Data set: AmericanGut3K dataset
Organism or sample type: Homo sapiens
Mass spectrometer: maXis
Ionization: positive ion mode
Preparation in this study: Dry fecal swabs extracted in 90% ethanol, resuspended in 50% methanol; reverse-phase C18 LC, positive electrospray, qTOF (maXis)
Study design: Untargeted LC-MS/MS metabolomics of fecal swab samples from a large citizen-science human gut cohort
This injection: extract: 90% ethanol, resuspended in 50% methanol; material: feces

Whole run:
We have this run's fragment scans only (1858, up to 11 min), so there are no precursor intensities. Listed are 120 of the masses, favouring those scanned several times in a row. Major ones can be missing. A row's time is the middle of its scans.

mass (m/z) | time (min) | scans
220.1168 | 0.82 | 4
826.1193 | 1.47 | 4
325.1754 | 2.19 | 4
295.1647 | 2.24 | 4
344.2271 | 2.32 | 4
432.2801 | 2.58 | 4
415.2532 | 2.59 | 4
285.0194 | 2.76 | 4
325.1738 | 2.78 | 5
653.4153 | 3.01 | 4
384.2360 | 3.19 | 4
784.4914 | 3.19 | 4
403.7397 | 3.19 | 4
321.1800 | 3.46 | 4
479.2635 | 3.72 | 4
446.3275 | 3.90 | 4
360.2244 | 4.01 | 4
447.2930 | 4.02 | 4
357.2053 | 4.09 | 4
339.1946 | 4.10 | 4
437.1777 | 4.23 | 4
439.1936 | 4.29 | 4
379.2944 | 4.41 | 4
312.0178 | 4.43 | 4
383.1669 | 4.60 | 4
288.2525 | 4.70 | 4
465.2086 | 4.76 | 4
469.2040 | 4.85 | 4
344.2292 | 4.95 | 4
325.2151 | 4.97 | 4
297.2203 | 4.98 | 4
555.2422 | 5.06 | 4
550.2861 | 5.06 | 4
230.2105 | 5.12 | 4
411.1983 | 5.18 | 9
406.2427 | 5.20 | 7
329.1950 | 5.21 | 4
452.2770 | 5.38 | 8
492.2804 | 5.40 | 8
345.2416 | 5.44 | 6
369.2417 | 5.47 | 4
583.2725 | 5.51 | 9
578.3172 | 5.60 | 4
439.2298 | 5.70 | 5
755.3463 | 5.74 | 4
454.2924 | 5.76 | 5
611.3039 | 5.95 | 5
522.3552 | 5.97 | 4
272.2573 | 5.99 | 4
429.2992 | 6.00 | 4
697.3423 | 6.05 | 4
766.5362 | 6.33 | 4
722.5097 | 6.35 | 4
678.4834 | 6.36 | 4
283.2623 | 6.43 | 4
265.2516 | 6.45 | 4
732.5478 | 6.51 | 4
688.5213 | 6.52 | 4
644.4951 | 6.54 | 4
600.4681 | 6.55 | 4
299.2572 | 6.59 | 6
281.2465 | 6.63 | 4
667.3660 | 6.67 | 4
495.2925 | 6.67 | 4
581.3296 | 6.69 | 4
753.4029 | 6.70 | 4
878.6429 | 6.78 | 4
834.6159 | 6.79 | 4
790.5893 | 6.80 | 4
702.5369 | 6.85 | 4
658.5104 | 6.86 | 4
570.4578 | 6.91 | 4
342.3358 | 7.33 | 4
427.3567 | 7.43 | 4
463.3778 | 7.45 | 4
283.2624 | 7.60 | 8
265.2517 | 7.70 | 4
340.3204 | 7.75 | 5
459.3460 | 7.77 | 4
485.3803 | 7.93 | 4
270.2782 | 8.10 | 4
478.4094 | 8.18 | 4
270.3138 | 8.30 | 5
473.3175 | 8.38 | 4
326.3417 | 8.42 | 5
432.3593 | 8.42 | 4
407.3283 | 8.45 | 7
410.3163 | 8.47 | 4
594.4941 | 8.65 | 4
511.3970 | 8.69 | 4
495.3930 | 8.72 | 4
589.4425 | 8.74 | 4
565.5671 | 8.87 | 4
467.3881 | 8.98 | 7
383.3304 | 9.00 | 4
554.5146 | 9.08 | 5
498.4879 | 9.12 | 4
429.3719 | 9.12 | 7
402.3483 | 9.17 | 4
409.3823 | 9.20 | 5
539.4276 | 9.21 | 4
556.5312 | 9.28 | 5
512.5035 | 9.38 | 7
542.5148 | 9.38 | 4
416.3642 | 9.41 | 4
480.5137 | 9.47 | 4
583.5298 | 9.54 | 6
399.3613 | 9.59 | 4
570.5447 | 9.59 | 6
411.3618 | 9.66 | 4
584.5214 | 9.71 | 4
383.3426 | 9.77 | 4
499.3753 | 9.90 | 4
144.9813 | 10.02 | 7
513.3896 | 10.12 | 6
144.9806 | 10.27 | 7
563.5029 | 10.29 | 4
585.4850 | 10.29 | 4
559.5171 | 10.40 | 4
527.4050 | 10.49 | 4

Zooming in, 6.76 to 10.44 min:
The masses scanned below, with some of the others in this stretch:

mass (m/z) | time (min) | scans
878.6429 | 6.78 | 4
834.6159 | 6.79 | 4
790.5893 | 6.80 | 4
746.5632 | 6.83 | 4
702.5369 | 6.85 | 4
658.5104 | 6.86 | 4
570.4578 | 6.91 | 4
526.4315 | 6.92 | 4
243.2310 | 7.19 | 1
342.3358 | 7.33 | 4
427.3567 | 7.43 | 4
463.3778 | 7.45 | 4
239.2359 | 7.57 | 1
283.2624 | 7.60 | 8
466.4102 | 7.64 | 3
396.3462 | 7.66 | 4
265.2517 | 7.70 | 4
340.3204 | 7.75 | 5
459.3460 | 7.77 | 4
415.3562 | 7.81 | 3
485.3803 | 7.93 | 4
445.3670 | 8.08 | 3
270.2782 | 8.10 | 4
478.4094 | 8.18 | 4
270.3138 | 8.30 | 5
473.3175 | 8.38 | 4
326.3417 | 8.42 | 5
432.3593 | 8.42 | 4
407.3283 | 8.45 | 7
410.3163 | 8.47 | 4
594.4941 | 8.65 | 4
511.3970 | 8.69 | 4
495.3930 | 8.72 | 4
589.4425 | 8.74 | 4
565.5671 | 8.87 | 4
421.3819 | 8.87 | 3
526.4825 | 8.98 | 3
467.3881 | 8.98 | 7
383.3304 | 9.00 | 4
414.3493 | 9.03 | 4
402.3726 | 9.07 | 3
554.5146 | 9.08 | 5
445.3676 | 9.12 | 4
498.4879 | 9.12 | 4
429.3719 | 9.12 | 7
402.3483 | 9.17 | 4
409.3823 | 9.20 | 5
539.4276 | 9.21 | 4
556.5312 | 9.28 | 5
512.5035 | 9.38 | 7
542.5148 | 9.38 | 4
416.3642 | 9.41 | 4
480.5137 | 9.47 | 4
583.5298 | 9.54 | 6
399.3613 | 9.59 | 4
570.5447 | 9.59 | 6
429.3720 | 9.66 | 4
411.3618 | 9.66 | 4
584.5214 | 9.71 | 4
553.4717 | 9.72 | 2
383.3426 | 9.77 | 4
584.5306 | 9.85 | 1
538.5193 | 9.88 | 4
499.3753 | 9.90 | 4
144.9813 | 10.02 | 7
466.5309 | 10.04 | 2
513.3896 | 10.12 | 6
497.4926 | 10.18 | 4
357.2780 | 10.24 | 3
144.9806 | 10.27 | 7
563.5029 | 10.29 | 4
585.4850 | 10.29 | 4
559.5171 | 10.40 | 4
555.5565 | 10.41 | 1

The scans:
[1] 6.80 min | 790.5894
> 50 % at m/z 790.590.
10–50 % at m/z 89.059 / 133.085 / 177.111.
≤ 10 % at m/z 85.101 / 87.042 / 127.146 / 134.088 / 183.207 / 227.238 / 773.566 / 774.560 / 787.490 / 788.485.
Low-mass fragments fit 127.146 C9H19+, 89.059 C4H9O2+, 87.042 C4H7O2+, 85.101 C6H13+. Often a marker: 89.059 (polyethylene glycol unit); isomers are possible. No formula scored well. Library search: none.

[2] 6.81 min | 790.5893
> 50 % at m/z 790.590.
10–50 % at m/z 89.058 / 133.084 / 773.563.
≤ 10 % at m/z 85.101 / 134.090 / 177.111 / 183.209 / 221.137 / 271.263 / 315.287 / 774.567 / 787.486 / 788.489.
Low-mass fragments fit 89.058 C4H9O2+, 85.101 C6H13+. Often a marker: 89.058 (polyethylene glycol unit); isomers are possible. No formula scored well. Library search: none.

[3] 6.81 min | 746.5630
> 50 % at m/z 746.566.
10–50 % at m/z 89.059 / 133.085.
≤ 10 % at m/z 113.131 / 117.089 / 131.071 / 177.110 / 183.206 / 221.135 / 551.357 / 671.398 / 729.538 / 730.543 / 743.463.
Low-mass fragments fit 113.131 C8H17+, 89.059 C4H9O2+. Often a marker: 89.059 (polyethylene glycol unit); isomers are possible. No formula scored well. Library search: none.

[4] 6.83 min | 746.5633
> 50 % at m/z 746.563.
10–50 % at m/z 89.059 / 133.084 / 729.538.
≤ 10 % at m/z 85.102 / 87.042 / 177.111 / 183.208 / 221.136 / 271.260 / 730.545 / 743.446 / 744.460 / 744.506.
Likely formula C37H76O13 ([M+NH4]+, ion C37H80NO13+). A better scan would help confirm this. (p = 0.70).
Peaks:
746.563 C37H80NO13+ (precursor)
271.260 C17H35O2+
221.136 C10H21O5+
177.111 C8H17O4+
133.084 C6H13O3+
89.059 C4H9O2+
87.042 C4H7O2+
Possible structures for C37H76O13 [M+NH4]+ (probability):
CCCCCCCCCCCCCOCCOCCOCCOCCOCCOCCOCCOCCOCCOCCOCCOCCO, p=0.21
CC(C)CCCCCCCCCCOCCOCCOCCOCCOCCOCCOCCOCCOCCOCCOCCOCCO, p=0.06
none of these, p=0.73

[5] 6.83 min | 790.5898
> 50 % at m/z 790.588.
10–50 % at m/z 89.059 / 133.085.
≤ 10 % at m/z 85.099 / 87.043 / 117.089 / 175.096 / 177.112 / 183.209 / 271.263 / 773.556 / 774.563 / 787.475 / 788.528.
Likely formula C39H80O14 ([M+NH4]+, ion C39H84NO14+). (p = 0.88). Class: Organooxygen compounds.
Peaks:
790.588 C39H84NO14+ (precursor)
773.556 C39H81O14+
271.263 C17H35O2+
183.209 C13H27+
177.112 C8H17O4+
175.096 C8H15O4+
133.085 C6H13O3+
117.089 C6H13O2+
89.059 C4H9O2+
87.043 C4H7O2+
Possible structures for C39H80O14 [M+NH4]+ (probability):
CCCCCCCCCCCCCOCCOCCOCCOCCOCCOCCOCCOCCOCCOCCOCCOCCOCCO, p=0.37
CC(C)CCCCCCCCCCOCCOCCOCCOCCOCCOCCOCCOCCOCCOCCOCCOCCOCCO, p=0.06
none of these, p=0.57

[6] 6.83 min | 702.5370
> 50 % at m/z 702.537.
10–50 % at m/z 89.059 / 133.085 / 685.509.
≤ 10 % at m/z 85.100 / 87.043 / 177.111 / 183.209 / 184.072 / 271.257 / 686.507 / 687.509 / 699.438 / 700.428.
Precursor loses NH3 to 685.509. Low-mass fragments fit 89.059 C4H9O2+, 87.043 C4H7O2+, 85.100 C6H13+. Often a marker: 89.059 (polyethylene glycol unit); isomers are possible. No formula scored well. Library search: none.

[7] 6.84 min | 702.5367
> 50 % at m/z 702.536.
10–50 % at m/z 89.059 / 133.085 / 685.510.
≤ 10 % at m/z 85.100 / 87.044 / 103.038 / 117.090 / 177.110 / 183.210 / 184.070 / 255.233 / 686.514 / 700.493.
Composition C35H76NO12+; not identified further. (p = 0.98). Class: Organooxygen compounds.
Peaks:
702.536 C35H76NO12+ (precursor)
183.210 C13H27+
177.110 C8H17O4+
133.085 C6H13O3+
117.090 C6H13O2+
103.038 C4H7O3+
89.059 C4H9O2+
87.044 C4H7O2+
85.100 C6H13+

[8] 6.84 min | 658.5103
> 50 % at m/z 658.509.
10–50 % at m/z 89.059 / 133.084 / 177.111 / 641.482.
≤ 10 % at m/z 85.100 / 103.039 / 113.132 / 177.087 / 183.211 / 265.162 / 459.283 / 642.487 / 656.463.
Tentatively C13-Alcohol-10-ethoxylate, CCCCCCCCCCCCCOCCOCCOCCOCCOCCOCCOCCOCCOCCOCCO or a related isomer (C33H68O11, [M+NH4]+). (p = 0.51). Class: Organooxygen compounds.
Peaks:
658.509 C33H72NO11+ (precursor)
641.482 C33H69O11+
265.162 C12H25O6+
177.111 C8H17O4+
133.084 C6H13O3+
113.132 C8H17+
103.039 C4H7O3+
89.059 C4H9O2+
85.100 C6H13+
Possible structures for C33H68O11 [M+NH4]+ (probability):
C13-Alcohol-10-ethoxylate, CCCCCCCCCCCCCOCCOCCOCCOCCOCCOCCOCCOCCOCCOCCO, p=0.40
CC(C)CCCCCCCCCCOCCOCCOCCOCCOCCOCCOCCOCCOCCOCCO, p=0.07
none of these, p=0.53

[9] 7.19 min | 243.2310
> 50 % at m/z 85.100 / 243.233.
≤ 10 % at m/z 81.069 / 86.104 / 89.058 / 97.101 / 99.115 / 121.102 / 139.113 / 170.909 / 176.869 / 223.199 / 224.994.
Composition C15H31O2+; not identified further. (p = 0.94).
Peaks:
99.115 C7H15+
97.101 C7H13+
85.100 C6H13+
81.069 C6H9+

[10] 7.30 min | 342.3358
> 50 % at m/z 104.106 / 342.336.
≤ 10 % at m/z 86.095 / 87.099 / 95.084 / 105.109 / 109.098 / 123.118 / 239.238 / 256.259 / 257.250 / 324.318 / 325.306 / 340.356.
Likely formula C21H43NO2 ([M+H]+, ion C21H44NO2+). (p = 0.93).
Peaks:
342.336 C21H44NO2+ (precursor)
104.106 C5H14NO+
86.095 C5H12N+

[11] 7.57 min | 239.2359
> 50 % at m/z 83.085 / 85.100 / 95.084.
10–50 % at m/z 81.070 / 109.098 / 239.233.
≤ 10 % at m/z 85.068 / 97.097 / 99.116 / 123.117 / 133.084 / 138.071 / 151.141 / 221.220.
Composition C16H31O+; not identified further. (p = 1.00). Class: Fatty Acyls.
Peaks:
239.233 C16H31O+ (precursor)
123.117 C9H15+
99.116 C7H15+
95.084 C7H11+
85.100 C6H13+
83.085 C6H11+
81.070 C6H9+

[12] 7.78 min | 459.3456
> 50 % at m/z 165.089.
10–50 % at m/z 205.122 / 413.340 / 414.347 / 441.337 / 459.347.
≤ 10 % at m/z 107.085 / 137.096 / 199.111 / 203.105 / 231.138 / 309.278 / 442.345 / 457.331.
Composition C29H47O4+; not identified further. (p = 1.00). Class: Prenol lipids.
Peaks:
459.347 C29H47O4+ (precursor)
414.347 C28H46O2+•
413.340 C28H45O2+
309.278 C20H37O2+
205.122 C13H17O2+
203.105 C13H15O2+
199.111 C14H15O+
165.089 C10H13O2+
137.096 C9H13O+
107.085 C8H11+
Possible structures for C29H46O4 [M+H]+ (probability):
CC(=CCCC(C)CCCC(C)CCCC1(C)CCc2c(C)c(O)c(C)c(C)c2O1)C(=O)O (in silico), p=0.14
Cc1c(C)c2c(c(C=O)c1O)CCC(C)(C(=O)CCC(C)CCCC(C)CCCC(C)C)O2, p=0.10
none of these, p=0.76

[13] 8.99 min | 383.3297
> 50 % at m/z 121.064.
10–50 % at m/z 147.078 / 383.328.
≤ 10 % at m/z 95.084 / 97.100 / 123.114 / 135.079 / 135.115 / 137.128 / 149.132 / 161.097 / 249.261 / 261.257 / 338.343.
Composition C27H43O+; not identified further. (p = 0.93).
Peaks:
383.328 C27H43O+ (precursor)
261.257 C19H33+
149.132 C11H17+
147.078 C10H11O+
135.115 C10H15+
135.079 C9H11O+
121.064 C8H9O+
97.100 C7H13+

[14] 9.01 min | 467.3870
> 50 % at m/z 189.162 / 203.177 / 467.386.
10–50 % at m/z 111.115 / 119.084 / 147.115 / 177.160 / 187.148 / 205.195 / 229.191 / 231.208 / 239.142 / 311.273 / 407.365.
Composition C32H51O2+; not identified further. (p = 0.98).
Peaks:
467.386 C32H51O2+ (precursor)
407.365 C30H47+
311.273 C23H35+
239.142 C17H19O+
231.208 C17H27+
205.195 C15H25+
203.177 C15H23+
189.162 C14H21+
187.148 C14H19+
147.115 C11H15+
119.084 C9H11+
111.115 C8H15+
Possible structures for C32H50O2 [M+H]+ (probability):
CC(=O)OC1CCC2(C)C3=CCC4(C)C5C(C)C(C)CCC5(C)CCC4(C)C3=CCC2C1(C)C, p=0.16
CC(=O)OC1CCC2(C)C3=CC=C4C5C(C(C)C)CCC5(C)CCC4(C)C3(C)CCC2C1(C)C, p=0.10
C=C(C)C1CCC=C2CCC3(C)C(CCC4C5(C)CCC(OC(C)=O)C(C)(C)C5CCC43C)C21, p=0.04
CC(=O)OC1CCC2(C)C(CCC3(C)C2CC=C2C3(C)CCC34CCC(C)(C)CC23C4)C1(C)C, p=0.04
none of these, p=0.66

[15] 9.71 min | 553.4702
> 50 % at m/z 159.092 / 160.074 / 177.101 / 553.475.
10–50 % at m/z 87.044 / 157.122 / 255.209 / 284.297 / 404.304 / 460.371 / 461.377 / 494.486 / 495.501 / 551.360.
Low-mass fragments fit 87.044 C4H7O2+. No formula scored well. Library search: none.

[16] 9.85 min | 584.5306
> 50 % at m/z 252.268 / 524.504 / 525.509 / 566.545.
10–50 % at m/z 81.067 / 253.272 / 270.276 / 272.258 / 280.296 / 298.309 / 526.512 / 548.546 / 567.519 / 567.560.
Precursor loses C2H4O2 to 524.504. No formula scored well. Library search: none.

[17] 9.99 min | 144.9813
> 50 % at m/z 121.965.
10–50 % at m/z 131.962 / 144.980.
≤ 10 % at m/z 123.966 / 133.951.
Reads as inorganic or metal-containing ion. (p = 0.80)

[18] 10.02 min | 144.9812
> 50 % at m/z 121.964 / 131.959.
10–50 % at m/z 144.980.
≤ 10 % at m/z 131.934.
Likely formula C2H6ClO3P ([M+H]+, ion C2H7ClO3P+). Much of the strong signal is not assigned to this ion.

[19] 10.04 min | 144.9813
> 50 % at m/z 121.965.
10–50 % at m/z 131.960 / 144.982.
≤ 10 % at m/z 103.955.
Reads as inorganic or metal-containing ion. (p = 0.80)

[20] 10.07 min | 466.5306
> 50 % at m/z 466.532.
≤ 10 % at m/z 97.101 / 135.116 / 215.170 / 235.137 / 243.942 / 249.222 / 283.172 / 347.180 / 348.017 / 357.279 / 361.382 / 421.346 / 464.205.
Best ion formula, uncertain: C32H68N+. A better scan would help confirm this.

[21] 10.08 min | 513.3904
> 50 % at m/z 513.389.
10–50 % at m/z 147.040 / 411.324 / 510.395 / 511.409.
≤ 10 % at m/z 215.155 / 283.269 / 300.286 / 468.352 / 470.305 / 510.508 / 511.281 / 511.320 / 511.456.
Best ion formula, uncertain: C33H53O4+. A better scan would help confirm this.

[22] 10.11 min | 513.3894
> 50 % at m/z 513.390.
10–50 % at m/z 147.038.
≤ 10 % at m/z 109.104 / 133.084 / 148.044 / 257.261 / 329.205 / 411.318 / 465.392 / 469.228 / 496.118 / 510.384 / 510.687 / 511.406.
Best ion formula, uncertain: C33H53O4+. A better scan would help confirm this.

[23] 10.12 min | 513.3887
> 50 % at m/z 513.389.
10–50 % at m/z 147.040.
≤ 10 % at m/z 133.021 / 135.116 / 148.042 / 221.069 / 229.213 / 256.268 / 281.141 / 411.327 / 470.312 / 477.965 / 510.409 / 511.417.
Best ion formula, uncertain: C33H53O4+. A better scan would help confirm this.

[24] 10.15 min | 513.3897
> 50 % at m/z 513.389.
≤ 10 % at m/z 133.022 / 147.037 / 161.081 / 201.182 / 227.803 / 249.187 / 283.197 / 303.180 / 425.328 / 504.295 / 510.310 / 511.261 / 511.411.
Best ion formula, uncertain: C33H53O4+. A better scan would help confirm this.

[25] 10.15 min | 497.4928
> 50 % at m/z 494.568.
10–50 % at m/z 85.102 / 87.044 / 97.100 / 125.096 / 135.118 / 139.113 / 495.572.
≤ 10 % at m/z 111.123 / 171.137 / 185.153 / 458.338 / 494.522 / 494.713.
Low-mass fragments fit 171.137 C10H19O2+, 125.096 C8H13O+, 97.100 C7H13+, 87.044 C4H7O2+, 85.102 C6H13+. No formula scored well. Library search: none.

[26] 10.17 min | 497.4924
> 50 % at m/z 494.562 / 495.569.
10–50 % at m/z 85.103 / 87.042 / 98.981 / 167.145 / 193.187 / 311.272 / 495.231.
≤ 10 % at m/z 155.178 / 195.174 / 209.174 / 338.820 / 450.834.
Low-mass fragments fit 155.178 C11H23+. No formula scored well. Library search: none.

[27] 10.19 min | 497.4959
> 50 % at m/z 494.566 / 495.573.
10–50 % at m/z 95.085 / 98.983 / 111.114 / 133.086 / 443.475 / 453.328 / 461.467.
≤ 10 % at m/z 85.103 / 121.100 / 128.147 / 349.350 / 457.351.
Low-mass fragments fit 121.100 C9H13+, 95.085 C7H11+. No formula scored well. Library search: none.

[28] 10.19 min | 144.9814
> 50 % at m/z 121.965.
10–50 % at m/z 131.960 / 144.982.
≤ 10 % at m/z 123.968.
Best ion formula, uncertain: C2H7ClO3P+. A better scan would help confirm this. Much of the strong signal is not assigned to this ion.

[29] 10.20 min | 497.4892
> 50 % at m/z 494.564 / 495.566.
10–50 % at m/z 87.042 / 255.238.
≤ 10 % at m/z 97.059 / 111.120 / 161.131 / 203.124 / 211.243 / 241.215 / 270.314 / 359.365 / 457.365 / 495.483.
Low-mass fragments fit 161.131 C12H17+. No formula scored well. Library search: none.

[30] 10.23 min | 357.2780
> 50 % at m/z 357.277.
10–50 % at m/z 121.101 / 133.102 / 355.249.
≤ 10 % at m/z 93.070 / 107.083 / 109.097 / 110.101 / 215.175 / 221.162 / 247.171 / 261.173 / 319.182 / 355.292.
Best ion formula, uncertain: C24H37O2+.

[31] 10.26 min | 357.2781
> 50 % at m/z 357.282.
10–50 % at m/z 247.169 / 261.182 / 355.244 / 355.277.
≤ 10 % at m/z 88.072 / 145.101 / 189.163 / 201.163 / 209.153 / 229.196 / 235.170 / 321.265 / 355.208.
No formula scored well. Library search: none.

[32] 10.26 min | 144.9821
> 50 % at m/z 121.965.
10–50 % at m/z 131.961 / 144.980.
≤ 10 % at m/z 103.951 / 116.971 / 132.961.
Reads as inorganic or metal-containing ion. (p = 0.80)

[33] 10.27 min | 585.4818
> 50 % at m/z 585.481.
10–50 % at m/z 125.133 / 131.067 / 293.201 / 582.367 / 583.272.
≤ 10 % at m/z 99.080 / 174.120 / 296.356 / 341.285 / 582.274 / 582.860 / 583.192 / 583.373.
Best ion formula, uncertain: C36H66NaO4+. Another ion of the same compound would help confirm this.

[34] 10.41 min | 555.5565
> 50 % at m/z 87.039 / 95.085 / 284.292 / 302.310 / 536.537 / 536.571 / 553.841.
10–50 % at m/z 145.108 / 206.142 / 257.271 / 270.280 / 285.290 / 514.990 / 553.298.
Low-mass fragments fit 95.085 C7H11+. No formula scored well. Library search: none.

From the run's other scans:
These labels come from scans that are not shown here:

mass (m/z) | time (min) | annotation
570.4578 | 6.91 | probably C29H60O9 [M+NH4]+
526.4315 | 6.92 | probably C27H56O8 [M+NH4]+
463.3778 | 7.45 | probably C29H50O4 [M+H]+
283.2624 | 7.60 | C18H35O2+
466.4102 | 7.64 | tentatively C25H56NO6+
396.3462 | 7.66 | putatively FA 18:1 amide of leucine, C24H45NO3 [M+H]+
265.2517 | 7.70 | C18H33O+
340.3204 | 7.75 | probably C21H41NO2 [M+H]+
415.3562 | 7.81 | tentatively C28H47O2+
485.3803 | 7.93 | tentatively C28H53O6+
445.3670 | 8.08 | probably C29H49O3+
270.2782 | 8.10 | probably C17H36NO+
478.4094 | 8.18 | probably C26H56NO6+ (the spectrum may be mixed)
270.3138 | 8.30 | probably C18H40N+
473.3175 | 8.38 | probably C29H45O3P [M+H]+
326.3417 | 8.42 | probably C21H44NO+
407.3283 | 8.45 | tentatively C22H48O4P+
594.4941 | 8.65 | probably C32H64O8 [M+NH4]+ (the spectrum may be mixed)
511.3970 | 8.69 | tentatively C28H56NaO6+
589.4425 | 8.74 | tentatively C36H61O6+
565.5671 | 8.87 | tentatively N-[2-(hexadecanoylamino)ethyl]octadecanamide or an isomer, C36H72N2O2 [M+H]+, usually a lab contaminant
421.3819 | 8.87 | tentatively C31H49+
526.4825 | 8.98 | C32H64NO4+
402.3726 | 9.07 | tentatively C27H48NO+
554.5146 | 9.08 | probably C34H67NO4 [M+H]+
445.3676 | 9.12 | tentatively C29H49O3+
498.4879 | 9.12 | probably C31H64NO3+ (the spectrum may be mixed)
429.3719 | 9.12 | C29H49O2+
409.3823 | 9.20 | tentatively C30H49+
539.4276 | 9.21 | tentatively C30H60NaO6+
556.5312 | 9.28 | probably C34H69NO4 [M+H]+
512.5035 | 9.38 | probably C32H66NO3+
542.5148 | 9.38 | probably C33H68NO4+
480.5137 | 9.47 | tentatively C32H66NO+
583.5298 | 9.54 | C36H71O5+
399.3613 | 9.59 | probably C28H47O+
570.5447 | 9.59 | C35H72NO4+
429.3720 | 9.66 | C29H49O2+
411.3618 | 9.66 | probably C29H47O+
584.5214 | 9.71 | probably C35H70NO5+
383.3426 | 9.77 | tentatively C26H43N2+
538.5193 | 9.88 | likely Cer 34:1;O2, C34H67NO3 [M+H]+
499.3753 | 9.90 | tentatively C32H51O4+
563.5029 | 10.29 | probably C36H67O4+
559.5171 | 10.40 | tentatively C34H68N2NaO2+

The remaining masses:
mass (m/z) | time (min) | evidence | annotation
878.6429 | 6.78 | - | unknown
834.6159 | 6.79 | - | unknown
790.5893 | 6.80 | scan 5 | probably C39H80O14 [M+NH4]+
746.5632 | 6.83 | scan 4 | probably C37H76O13 [M+NH4]+
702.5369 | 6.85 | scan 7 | C35H76NO12+
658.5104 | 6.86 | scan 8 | tentatively C13-Alcohol-10-ethoxylate or an isomer, C33H68O11 [M+NH4]+, usually a lab contaminant
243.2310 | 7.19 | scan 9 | C15H31O2+
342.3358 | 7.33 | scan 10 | probably C21H43NO2 [M+H]+
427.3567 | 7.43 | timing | probably [M+H-2H2O]+ of the molecule that gives 463.3778 (C29H50O4)
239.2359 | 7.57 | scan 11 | C16H31O+
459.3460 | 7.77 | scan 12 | C29H47O4+
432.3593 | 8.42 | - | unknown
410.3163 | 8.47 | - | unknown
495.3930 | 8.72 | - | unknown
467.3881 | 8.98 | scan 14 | C32H51O2+
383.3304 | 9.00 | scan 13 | C27H43O+
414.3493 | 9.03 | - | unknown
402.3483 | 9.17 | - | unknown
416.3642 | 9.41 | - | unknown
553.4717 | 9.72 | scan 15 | unknown
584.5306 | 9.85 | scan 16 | unknown
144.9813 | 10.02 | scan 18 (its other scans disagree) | probably C2H6ClO3P [M+H]+ (the spectrum may be mixed)
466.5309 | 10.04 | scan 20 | tentatively C32H68N+
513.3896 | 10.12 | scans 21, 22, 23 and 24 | tentatively C33H53O4+
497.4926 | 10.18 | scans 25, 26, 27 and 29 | unknown
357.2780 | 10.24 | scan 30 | tentatively C24H37O2+
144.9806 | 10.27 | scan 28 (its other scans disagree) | tentatively C2H7ClO3P+ (the spectrum may be mixed)
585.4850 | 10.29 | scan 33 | tentatively C36H66NaO4+
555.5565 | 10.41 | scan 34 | unknown

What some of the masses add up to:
- At 7.45 min, 2 masses probably come from one molecule, C29H50O4: 463.3778 [M+H]+ and 427.3567 [M+H-2H2O]+.